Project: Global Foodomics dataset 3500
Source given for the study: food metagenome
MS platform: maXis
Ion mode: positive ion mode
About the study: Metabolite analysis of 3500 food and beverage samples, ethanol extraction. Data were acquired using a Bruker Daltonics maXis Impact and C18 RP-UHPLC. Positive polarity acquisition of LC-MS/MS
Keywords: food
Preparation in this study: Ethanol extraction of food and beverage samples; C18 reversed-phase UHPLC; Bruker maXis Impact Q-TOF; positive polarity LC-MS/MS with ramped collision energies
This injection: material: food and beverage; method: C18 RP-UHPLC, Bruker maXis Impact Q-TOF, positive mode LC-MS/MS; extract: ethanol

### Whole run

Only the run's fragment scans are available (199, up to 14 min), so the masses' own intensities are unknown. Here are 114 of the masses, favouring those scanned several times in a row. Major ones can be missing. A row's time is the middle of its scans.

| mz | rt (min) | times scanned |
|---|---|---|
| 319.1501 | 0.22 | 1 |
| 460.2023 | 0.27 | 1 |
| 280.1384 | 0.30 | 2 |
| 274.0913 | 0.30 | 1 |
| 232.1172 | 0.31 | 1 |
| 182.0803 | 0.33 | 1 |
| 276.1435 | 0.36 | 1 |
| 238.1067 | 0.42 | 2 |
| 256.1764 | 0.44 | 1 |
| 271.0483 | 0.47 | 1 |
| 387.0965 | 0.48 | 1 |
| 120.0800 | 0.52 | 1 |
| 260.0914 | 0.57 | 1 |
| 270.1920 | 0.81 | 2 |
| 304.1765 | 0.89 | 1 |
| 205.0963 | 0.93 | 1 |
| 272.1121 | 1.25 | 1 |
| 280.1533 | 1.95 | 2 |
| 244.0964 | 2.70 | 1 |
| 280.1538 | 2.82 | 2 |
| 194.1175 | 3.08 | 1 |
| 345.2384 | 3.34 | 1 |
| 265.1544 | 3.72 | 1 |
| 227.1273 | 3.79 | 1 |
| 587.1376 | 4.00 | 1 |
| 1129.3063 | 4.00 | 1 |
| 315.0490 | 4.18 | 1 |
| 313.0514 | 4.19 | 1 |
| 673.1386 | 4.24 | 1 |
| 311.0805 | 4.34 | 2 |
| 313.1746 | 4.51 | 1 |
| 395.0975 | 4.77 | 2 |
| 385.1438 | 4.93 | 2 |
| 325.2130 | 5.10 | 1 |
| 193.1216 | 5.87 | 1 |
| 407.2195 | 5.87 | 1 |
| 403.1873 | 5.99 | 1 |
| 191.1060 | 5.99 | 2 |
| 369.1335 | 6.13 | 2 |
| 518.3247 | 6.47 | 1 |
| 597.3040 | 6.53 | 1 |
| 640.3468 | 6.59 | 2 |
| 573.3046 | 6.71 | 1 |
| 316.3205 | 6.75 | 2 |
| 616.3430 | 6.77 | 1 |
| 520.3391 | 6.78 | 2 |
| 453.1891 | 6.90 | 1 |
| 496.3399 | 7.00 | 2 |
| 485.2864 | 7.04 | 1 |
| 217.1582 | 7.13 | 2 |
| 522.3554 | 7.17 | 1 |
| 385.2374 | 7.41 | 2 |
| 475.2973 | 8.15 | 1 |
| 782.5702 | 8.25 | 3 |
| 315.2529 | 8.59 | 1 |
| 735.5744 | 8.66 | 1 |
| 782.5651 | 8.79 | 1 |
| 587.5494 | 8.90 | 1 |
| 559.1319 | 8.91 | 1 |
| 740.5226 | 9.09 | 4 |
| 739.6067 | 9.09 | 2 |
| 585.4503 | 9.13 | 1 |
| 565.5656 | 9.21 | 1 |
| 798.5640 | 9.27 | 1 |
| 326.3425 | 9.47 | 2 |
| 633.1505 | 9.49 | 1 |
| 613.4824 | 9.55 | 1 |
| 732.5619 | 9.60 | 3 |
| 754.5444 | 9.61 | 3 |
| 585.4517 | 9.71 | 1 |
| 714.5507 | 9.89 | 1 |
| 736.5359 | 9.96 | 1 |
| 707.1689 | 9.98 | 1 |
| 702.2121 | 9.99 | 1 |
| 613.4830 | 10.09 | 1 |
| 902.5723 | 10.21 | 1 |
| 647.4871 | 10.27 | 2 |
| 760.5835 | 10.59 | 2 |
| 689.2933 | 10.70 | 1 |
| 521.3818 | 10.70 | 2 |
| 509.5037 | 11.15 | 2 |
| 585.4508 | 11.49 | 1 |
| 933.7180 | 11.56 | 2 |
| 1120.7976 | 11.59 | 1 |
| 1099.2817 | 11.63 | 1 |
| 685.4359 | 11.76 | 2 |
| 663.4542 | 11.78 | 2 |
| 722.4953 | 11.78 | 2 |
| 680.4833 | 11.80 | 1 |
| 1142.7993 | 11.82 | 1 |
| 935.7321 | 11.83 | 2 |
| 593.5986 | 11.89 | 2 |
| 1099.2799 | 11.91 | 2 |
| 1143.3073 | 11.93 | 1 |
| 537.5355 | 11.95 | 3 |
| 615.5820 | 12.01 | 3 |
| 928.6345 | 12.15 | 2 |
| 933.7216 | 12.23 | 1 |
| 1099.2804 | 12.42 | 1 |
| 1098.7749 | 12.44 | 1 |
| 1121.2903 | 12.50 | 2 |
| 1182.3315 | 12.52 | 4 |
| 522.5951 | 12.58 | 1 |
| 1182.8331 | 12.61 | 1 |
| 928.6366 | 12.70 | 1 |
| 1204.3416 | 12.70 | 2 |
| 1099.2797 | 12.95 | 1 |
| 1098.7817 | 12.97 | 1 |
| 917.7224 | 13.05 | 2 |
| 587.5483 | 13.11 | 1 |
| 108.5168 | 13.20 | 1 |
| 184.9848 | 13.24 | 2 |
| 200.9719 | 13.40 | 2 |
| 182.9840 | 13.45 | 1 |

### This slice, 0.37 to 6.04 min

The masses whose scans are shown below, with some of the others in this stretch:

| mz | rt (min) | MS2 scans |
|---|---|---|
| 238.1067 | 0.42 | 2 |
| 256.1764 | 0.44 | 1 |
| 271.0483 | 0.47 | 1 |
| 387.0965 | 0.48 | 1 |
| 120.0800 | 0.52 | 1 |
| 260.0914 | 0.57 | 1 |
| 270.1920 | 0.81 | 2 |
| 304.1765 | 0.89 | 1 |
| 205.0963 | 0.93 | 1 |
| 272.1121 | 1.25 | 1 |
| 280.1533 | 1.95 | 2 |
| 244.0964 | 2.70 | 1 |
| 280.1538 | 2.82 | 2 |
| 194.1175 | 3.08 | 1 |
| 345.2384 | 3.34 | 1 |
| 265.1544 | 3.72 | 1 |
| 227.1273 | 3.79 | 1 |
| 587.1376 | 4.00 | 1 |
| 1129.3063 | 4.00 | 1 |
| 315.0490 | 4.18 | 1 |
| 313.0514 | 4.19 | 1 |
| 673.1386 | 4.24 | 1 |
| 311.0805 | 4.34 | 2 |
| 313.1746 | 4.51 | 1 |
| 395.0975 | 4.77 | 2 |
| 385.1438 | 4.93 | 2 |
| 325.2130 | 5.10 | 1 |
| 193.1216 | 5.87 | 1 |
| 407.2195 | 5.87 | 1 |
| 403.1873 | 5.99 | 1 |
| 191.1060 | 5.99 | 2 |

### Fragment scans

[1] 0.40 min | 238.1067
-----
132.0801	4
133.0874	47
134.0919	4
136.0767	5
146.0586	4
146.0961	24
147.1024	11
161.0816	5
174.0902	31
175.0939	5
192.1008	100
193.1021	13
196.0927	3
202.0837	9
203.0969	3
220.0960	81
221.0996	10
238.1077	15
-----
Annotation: C12H16NO4+; most likely C12H15NO4 as [M+H]+. No structure assigned.
Peaks: 132.0801 C9H10N+ | 133.0874 C9H11N+• | 146.0586 C9H8NO+ (loss of C3H8O3) | 146.0961 C10H12N+ (loss of C2H4O4) | 174.0902 C11H12NO+ (loss of CH2O2 + H2O) | 192.1008 C11H14NO2+ (loss of CH2O2) | 220.0960 C12H14NO3+ (loss of H2O) | 238.1077 C12H16NO4+ precursor

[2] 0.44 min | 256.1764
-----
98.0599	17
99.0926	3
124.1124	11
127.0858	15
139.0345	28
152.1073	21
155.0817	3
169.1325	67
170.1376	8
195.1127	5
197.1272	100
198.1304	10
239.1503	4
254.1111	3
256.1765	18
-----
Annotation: C11H22N5O2+; most likely C11H21N5O2 as [M+H]+. No structure assigned. Likely class: Carboxylic acids and derivatives.
Peaks: 98.0599 C5H8NO+ | 127.0858 C6H11N2O+ | 169.1325 C9H17N2O+ (loss of C2H5N3O) | 195.1127 C10H15N2O2+ (loss of CH7N3) | 197.1272 C10H17N2O2+ (loss of CH5N3) | 239.1503 C11H19N4O2+ (loss of NH3) | 256.1765 C11H22N5O2+ precursor
Chance of each structure for C11H21N5O2 [M+H]+: 0.17 CC(C)C1NC(=O)C(CCCNC(=N)N)NC1=O (in silico) | 0.83 other

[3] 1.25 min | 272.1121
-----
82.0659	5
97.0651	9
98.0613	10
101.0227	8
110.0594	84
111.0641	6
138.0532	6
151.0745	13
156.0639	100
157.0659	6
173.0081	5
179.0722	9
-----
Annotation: Best ion formula, uncertain: C12H18NO6+.
Peaks: 97.0651 C6H9O+ | 101.0227 C4H5O3+ | 110.0594 C6H8NO+ | 138.0532 C7H8NO2+ | 151.0745 C9H11O2+ | 156.0639 C7H10NO3+ | 173.0081 C6H5O6+ (loss of C6H13N)

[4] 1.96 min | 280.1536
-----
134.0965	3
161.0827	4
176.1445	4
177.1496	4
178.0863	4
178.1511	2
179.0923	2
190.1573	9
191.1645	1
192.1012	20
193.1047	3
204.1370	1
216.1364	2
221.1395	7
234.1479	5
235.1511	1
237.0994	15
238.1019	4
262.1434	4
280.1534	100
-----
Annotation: Precursor ion composition C15H22NO4+; no structure assigned.
Peaks: 134.0965 C9H12N+ | 161.0827 C10H11NO+• | 177.1496 C12H19N+• | 190.1573 C13H20N+ (loss of C2H2O4) | 192.1012 C11H14NO2+ (loss of C4H8O2) | 204.1370 C13H18NO+ (loss of C2H4O3) | 216.1364 C14H18NO+ (loss of CH2O2 + H2O) | 234.1479 C14H20NO2+ (loss of CH2O2) | 237.0994 C12H15NO4+• | 262.1434 C15H20NO3+ (loss of H2O) | 280.1534 C15H22NO4+ precursor

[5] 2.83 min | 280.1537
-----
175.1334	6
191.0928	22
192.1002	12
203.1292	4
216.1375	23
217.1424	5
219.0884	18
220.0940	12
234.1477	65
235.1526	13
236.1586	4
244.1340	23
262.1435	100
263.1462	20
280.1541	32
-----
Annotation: Composition C15H22NO4+; not identified further.
Peaks: 191.0928 C11H13NO2+• | 192.1002 C11H14NO2+ (loss of C4H8O2) | 216.1375 C14H18NO+ (loss of CH2O2 + H2O) | 219.0884 C12H13NO3+• | 234.1477 C14H20NO2+ (loss of CH2O2) | 262.1435 C15H20NO3+ (loss of H2O) | 280.1541 C15H22NO4+ precursor

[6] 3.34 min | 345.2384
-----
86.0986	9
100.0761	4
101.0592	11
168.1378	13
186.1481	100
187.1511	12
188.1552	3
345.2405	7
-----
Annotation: C17H33N2O5+; most likely C17H32N2O5 as [M+H]+. No structure assigned. Likely class: Carboxylic acids and derivatives.
Peaks: 101.0592 C5H9O2+ | 168.1378 C10H18NO+ | 186.1481 C10H20NO2+ | 345.2405 C17H33N2O5+ precursor

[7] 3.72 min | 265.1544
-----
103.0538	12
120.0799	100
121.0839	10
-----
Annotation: C14H21N2O3+; most likely C14H20N2O3 as [M+H]+. No structure assigned. Likely class: Carboxylic acids and derivatives.
Peaks: 103.0538 C8H7+ | 120.0799 C8H10N+

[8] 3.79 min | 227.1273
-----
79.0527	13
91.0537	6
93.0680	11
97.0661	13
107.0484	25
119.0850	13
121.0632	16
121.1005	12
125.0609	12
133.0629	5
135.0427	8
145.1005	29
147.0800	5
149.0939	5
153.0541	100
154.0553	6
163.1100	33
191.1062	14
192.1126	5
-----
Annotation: C12H19O4+; most likely C12H18O4 as [M+H]+. No structure assigned.
Peaks: 91.0537 C7H7+ | 107.0484 C7H7O+ | 119.0850 C9H11+ | 121.0632 C8H9O+ | 121.1005 C9H13+ | 145.1005 C11H13+ | 147.0800 C10H11O+ | 153.0541 C8H9O3+ (loss of C4H10O) | 163.1100 C11H15O+ (loss of CH2O2 + H2O) | 191.1062 C12H15O2+ (loss of 2 H2O)

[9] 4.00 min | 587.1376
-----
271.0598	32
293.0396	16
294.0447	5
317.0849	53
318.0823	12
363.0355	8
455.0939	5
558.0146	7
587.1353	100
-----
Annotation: C26H28NaO14+; most likely C26H28O14 as [M+Na]+. No structure assigned.
Peaks: 271.0598 C15H11O5+ | 293.0396 C15H10NaO5+ | 317.0849 C13H17O9+ | 587.1353 C26H28NaO14+ precursor

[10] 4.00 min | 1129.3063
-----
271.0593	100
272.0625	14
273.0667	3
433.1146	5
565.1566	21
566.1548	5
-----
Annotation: Appears at about the same time as scan 9, and the two masses fit one molecule, C26H28O14, as [M+Na]+ there and [2M+H]+ here. The ion is then C52H57O28+.
Peaks: 271.0593 C15H11O5+ | 433.1146 C14H25O15+
Chance of each structure for C26H28O14 [2M+H]+: 0.17 Apiin, O=c1cc(-c2ccc(O)cc2)oc2cc(OC3OC(CO)C(O)C(O)C3OC3OCC(O)(CO)C3O)cc(O)c12 | 0.83 other

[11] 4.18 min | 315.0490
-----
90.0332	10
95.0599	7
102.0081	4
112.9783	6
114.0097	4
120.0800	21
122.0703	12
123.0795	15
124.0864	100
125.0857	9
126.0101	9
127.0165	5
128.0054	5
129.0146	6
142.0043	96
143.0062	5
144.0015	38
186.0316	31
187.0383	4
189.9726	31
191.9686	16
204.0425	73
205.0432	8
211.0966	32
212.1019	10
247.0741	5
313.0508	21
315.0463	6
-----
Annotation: C12H14ClN4O2S+; most likely C12H13ClN4O2S as [M+H]+. No structure assigned. What was isolated is the M+2 isotope of that ion.

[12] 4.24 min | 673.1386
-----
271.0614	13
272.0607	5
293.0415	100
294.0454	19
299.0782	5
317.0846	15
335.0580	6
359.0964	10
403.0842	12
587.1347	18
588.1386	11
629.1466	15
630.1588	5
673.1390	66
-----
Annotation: Precursor loses CO2 to 629.1466, C3H2O3 to 587.1347. No formula scored well. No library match.

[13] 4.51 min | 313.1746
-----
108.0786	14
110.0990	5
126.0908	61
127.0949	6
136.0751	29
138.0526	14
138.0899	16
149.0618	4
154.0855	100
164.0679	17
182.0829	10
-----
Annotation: Low-mass fragments fit 154.0855 C8H12NO2+, 136.0751 C8H10NO+, 126.0908 C7H12NO+. Commonly read as 136.0751 (tyrosine immonium), though other structures fit. Candidate ion formulas, none certain: C15H25N2O5+, score 0.14. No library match.

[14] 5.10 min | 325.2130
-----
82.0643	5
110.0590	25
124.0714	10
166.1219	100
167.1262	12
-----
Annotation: Best ion formula, uncertain: C17H29N2O4+.
Peaks: 82.0643 C5H8N+ | 110.0590 C6H8NO+ | 166.1219 C10H16NO+

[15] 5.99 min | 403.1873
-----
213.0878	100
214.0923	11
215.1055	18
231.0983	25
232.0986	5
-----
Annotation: [2M+Na]+ of C12H14O2, probably Butylphthalide, CCCCC1OC(=O)c2ccccc21. This ion alone may not settle the call.
Peaks: 213.0878 C12H14NaO2+ | 215.1055 C14H15O2+ | 231.0983 C12H16NaO3+

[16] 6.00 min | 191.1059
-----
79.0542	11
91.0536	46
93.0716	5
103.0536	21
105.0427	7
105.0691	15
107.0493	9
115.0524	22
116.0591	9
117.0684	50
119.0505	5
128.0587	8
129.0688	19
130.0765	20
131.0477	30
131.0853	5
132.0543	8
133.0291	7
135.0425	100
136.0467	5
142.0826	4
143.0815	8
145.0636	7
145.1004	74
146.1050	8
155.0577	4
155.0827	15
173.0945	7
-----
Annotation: Appears at about the same time as scan 15, and the two masses fit one molecule, C12H14O2, as [2M+Na]+ there and [M+H]+ here. Butylphthalide, CCCCC1OC(=O)c2ccccc21 or a close isomer (C12H14O2, [M+H]+).
Peaks: 79.0542 C6H7+ | 91.0536 C7H7+ | 103.0536 C8H7+ (loss of C4H8O2) | 105.0691 C8H9+ (loss of C4H6O2) | 107.0493 C7H7O+ (loss of C5H8O) | 117.0684 C9H9+ (loss of C3H6O2) | 129.0688 C10H9+ (loss of C2H6O2) | 130.0765 C10H10+• | 131.0477 C9H7O+ (loss of C3H8O) | 131.0853 C10H11+ (loss of C2H4O2) | 135.0425 C8H7O2+ (loss of C4H8) | 145.0636 C10H9O+ (loss of C2H6O) | 145.1004 C11H13+ (loss of CH2O2) | 173.0945 C12H13O+ (loss of H2O)
Chance of each structure for C12H14O2 [M+H]+: 0.42 Butylphthalide, CCCCC1OC(=O)c2ccccc21 | 0.58 other

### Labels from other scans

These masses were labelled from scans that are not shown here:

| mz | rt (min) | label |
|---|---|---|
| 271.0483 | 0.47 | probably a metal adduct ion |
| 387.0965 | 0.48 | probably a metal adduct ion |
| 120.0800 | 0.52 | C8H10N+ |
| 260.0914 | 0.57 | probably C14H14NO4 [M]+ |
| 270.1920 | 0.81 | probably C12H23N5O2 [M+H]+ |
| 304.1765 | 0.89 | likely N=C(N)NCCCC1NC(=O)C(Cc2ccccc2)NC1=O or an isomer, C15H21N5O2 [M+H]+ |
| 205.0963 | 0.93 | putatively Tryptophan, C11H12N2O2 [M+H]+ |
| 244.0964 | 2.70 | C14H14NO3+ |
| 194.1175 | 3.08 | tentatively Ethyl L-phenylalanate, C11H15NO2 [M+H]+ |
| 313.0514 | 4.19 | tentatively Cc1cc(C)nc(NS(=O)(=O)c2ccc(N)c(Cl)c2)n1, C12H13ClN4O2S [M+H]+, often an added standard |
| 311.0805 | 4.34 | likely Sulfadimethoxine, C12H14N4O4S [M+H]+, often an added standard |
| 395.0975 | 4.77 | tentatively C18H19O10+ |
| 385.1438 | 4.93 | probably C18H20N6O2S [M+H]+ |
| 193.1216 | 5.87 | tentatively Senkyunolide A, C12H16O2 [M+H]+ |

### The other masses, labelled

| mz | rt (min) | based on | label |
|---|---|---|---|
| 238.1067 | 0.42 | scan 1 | probably C12H15NO4 [M+H]+ |
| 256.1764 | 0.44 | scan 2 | probably C11H21N5O2 [M+H]+ |
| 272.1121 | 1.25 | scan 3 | tentatively C12H18NO6+ |
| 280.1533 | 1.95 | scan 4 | C15H22NO4+ |
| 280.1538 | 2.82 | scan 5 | C15H22NO4+ |
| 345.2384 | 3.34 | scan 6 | probably C17H32N2O5 [M+H]+ |
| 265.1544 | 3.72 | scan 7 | probably C14H20N2O3 [M+H]+ |
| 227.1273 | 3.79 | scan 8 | probably C12H18O4 [M+H]+ |
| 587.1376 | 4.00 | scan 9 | probably C26H28O14 [M+Na]+ |
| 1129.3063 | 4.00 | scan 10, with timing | probably [2M+H]+ of the molecule that gives 587.1376 (C26H28O14) |
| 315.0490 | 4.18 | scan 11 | perhaps an isotope peak of C12H14ClN4O2S+ |
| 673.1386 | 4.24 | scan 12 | unassigned |
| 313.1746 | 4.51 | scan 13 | unassigned |
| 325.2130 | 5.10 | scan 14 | tentatively C17H29N2O4+ |
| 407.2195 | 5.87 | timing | probably [2M+Na]+ of the molecule that gives 193.1216 (tentatively Senkyunolide A) |
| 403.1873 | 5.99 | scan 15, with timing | probably [2M+Na]+ of the molecule that gives 191.1060 (Butylphthalide or an isomer) |
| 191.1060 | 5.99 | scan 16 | Butylphthalide or an isomer, C12H14O2 [M+H]+ |

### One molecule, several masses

- At 4.00 min, 2 masses probably come from one molecule, C26H28O14: 587.1376 [M+Na]+ and 1129.3063 [2M+H]+.
- At 5.87 min, 2 masses probably come from one molecule, tentatively Senkyunolide A (C12H16O2): 193.1216 [M+H]+ and 407.2195 [2M+Na]+.
- At 5.99 min, 2 masses probably come from one molecule, Butylphthalide or an isomer (C12H14O2): 191.1060 [M+H]+ and 403.1873 [2M+Na]+.